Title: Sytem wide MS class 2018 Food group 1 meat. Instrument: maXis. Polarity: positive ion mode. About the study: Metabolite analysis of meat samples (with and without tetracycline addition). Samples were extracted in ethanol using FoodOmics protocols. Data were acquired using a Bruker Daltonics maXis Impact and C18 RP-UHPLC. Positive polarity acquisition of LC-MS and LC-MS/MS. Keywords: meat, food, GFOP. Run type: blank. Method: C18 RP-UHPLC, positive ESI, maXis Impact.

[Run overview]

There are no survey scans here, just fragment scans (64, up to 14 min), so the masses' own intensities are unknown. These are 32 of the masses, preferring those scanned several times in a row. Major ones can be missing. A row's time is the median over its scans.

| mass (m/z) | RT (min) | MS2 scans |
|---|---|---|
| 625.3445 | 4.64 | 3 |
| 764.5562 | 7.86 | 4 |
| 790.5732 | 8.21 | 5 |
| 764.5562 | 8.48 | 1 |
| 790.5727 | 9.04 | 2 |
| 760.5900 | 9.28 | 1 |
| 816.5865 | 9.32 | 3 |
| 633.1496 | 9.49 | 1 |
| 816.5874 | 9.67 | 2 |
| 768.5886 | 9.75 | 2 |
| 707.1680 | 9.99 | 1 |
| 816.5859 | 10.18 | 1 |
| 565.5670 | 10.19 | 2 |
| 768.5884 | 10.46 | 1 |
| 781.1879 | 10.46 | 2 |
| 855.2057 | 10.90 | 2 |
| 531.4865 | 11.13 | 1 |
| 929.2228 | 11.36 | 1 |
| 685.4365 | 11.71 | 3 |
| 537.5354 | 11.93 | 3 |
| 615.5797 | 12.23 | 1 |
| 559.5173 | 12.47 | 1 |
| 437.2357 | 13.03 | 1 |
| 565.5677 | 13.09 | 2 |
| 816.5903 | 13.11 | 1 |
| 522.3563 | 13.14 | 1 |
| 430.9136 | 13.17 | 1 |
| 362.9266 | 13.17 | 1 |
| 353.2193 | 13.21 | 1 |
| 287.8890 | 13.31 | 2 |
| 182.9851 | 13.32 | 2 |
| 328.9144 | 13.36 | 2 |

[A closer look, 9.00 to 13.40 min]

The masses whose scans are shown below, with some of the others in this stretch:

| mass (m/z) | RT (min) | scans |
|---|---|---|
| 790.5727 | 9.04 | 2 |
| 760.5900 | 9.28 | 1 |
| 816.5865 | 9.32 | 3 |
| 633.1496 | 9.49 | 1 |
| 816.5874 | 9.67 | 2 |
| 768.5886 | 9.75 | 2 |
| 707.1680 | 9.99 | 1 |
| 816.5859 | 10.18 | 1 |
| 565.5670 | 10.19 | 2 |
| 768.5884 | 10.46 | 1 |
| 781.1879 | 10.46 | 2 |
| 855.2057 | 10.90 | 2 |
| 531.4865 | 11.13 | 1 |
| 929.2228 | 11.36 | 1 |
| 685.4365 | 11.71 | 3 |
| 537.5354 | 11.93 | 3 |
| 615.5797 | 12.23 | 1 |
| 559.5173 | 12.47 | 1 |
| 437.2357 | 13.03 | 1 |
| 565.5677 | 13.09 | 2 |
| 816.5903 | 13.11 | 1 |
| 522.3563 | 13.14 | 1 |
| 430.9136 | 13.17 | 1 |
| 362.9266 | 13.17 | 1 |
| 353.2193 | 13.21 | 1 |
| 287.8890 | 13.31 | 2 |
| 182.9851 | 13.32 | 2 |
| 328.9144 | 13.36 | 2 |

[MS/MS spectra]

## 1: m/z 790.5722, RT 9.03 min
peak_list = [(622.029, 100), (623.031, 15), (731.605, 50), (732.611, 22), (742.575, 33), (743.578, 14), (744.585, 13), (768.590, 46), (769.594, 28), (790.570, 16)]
Ion formula probably C44H82NNaO7P+. A better scan would help confirm this. Much of the strong signal is not assigned to this ion.

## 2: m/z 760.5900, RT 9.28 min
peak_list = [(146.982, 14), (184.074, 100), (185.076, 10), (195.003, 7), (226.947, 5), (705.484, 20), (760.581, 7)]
A weak lead: PC 34:1, C42H82NO8P, [M+H]+. A better scan would help confirm this.
Assigned peaks:
  184.074 = C5H15NO4P+
  760.581 = C42H83NO8P+ precursor

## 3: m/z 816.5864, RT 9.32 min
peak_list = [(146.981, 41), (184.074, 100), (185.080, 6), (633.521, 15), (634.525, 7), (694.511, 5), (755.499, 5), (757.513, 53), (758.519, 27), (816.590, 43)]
Ion formula probably C46H84NNaO7P+.
Assigned peaks:
  185.080 = C9H13O4+
  694.511 = C38H74NNaO6P+ (C8H10O lost)
  757.513 = C43H75NaO7P+ (C3H9N lost)
  758.519 = C43H76NaO7P+•
  816.590 = C46H84NNaO7P+ precursor

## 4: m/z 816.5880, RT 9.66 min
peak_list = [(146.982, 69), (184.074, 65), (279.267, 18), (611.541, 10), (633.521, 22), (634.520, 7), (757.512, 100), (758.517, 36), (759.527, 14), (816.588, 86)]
Ion formula probably C46H84NNaO7P+.
Assigned peaks:
  146.982 = C2H5NaO4P+
  757.512 = C43H75NaO7P+ (C3H9N lost)
  759.527 = C43H77NaO7P+ (C3H7N lost)
  816.588 = C46H84NNaO7P+ precursor

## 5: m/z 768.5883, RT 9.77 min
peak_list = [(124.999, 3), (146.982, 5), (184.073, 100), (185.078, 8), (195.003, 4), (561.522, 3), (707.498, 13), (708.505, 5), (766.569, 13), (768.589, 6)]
Ion formula C44H83NO7P+; adduct and structure open. A better scan would help confirm this.
Assigned peaks:
  184.073 = C5H15NO4P+
  768.589 = C44H83NO7P+ precursor

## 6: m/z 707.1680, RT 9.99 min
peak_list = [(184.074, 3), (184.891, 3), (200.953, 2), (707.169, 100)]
Likely siloxane background ion. A better scan would help confirm this.

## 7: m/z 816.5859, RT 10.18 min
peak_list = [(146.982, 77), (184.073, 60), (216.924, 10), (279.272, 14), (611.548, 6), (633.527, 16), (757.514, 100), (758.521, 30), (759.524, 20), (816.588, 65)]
Likely the lipid PC O-38:5 (C46H84NO7P, [M+Na]+).
Assigned peaks:
  146.982 = C2H5NaO4P+
  633.527 = C43H69O3+
  757.514 = C43H75NaO7P+ (C3H9N lost)
  758.521 = C43H76NaO7P+•
  816.588 = C46H84NNaO7P+ precursor

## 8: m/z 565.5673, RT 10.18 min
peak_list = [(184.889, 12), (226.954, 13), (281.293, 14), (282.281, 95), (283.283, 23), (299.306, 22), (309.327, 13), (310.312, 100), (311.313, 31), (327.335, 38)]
[M+H]+ of C36H72N2O2; a weak lead is N-[2-(hexadecanoylamino)ethyl]octadecanamide, CCCCCCCCCCCCCCCCCC(=O)NCCNC(=O)CCCCCCCCCCCCCCC or something close to it. Likely class: Fatty Acyls.
Assigned peaks:
  282.281 = C18H36NO+
  299.306 = C18H39N2O+
  309.327 = C20H41N2+
  310.312 = C20H40NO+
  327.335 = C20H43N2O+
Structure candidates for C36H72N2O2 [M+H]+, most likely first:
  N-[2-(hexadecanoylamino)ethyl]octadecanamide, CCCCCCCCCCCCCCCCCC(=O)NCCNC(=O)CCCCCCCCCCCCCCC 0.42
  something else 0.58

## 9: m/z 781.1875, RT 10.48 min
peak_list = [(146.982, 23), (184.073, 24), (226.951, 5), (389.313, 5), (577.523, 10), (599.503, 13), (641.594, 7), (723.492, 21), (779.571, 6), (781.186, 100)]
Likely siloxane background ion. A better scan would help confirm this.

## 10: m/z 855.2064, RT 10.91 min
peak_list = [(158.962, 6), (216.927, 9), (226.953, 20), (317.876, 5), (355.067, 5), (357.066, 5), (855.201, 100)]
Likely siloxane background ion. A better scan would help confirm this.

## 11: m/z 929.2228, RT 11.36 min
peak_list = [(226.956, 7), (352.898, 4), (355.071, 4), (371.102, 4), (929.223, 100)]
Likely siloxane background ion. A better scan would help confirm this.

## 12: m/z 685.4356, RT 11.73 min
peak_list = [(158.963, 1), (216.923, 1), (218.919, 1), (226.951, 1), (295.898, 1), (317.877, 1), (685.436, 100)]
Ion formula C42H63NaO4P+; adduct and structure open. Another ion of the same compound would help confirm this.

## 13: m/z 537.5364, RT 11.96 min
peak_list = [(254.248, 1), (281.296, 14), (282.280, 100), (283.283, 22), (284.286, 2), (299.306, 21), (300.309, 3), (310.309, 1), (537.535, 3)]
[M+H]+ of C34H68N2O2; a weak lead is N-[2-(hexadecanoylamino)ethyl]hexadecanamide, CCCCCCCCCCCCCCCC(=O)NCCNC(=O)CCCCCCCCCCCCCCC or something close to it.
Assigned peaks:
  281.296 = C18H37N2+
  282.280 = C18H36NO+
  299.306 = C18H39N2O+
  537.535 = C34H69N2O2+ precursor

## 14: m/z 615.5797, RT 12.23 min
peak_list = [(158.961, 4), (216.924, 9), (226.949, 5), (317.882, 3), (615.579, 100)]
Likely inorganic or metal-containing ion.

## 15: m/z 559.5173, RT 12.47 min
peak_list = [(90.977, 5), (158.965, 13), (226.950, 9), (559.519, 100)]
Likely inorganic or metal-containing ion. A better scan would help confirm this.

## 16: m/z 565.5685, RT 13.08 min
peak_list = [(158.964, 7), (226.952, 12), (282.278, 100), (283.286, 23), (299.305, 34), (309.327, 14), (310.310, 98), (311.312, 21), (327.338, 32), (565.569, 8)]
[M+H]+ of C36H72N2O2; a weak lead is N-[2-(hexadecanoylamino)ethyl]octadecanamide, CCCCCCCCCCCCCCCCCC(=O)NCCNC(=O)CCCCCCCCCCCCCCC or something close to it.
Assigned peaks:
  282.278 = C18H36NO+
  299.305 = C18H39N2O+
  309.327 = C20H41N2+
  310.310 = C20H40NO+
  327.338 = C20H43N2O+
  565.569 = C36H73N2O2+ precursor

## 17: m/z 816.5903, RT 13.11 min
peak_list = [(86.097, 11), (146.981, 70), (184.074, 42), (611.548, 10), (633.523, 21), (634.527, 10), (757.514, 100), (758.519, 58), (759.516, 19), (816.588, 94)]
Ion formula probably C46H84NNaO7P+.
Assigned peaks:
  86.097 = C5H12N+
  146.981 = C2H5NaO4P+
  757.514 = C43H75NaO7P+ (C3H9N lost)
  758.519 = C43H76NaO7P+•
  816.588 = C46H84NNaO7P+ precursor

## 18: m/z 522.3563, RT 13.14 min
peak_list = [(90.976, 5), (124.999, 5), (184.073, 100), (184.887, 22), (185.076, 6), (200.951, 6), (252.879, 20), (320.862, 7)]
Ion formula C26H53NO7P+; adduct and structure open.
Assigned peaks:
  124.999 = C2H6O4P+
  184.073 = C5H15NO4P+

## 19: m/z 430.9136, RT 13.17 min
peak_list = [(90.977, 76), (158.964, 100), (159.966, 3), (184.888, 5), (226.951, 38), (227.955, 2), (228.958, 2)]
Likely salt cluster ion.

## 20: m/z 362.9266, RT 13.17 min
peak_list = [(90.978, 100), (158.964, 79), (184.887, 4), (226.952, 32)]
Likely salt cluster ion.

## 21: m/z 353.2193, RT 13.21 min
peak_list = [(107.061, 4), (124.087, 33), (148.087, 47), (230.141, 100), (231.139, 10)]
Candidate ion formulas, none certain: C17H29N4O4+ 0.37.

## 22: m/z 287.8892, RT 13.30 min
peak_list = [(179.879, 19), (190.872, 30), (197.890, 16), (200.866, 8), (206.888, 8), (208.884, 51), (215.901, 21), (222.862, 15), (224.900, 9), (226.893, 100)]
Likely inorganic or metal-containing ion.

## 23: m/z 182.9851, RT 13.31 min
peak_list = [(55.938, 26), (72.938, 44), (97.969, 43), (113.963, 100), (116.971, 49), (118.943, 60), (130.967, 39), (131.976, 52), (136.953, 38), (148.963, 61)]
Likely inorganic or metal-containing ion.

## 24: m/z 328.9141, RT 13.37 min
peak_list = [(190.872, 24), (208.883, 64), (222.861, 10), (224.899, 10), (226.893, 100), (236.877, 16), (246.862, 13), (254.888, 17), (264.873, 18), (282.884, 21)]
Likely inorganic or metal-containing ion.

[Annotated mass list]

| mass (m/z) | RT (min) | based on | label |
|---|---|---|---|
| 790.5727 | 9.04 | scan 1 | tentatively C44H82NNaO7P+ (the spectrum may be mixed) |
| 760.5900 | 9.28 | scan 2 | tentatively PC 34:1, C42H82NO8P [M+H]+ |
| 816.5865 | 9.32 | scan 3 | tentatively C46H84NNaO7P+ |
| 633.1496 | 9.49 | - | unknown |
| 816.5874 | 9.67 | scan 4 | tentatively C46H84NNaO7P+ |
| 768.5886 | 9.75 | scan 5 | probably C44H83NO7P+ |
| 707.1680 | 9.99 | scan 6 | probably a siloxane background ion |
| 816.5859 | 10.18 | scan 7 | likely PC O-38:5, C46H84NO7P [M+Na]+ |
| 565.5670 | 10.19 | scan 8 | tentatively N-[2-(hexadecanoylamino)ethyl]octadecanamide or an isomer, C36H72N2O2 [M+H]+, usually a lab contaminant |
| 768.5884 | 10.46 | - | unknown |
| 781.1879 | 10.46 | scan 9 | probably a siloxane background ion |
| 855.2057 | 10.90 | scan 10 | probably a siloxane background ion |
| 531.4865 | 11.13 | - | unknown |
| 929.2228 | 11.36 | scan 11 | probably a siloxane background ion |
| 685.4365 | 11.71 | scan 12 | probably C42H63NaO4P+ |
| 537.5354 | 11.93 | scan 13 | tentatively N-[2-(hexadecanoylamino)ethyl]hexadecanamide or an isomer, C34H68N2O2 [M+H]+, usually a lab contaminant |
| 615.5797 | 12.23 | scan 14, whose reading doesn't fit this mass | unknown |
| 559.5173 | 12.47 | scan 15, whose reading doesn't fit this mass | unknown |
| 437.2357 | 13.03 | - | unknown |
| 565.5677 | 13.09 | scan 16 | tentatively N-[2-(hexadecanoylamino)ethyl]octadecanamide or an isomer, C36H72N2O2 [M+H]+, usually a lab contaminant |
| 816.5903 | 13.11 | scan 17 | tentatively C46H84NNaO7P+ |
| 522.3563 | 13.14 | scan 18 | C26H53NO7P+ |
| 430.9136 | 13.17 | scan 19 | probably a salt cluster ion |
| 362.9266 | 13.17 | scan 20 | probably a salt cluster ion |
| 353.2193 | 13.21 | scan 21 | unknown |
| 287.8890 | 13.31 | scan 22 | probably an inorganic or metal-containing ion |
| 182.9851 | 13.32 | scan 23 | probably an inorganic or metal-containing ion |
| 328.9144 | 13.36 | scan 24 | probably an inorganic or metal-containing ion |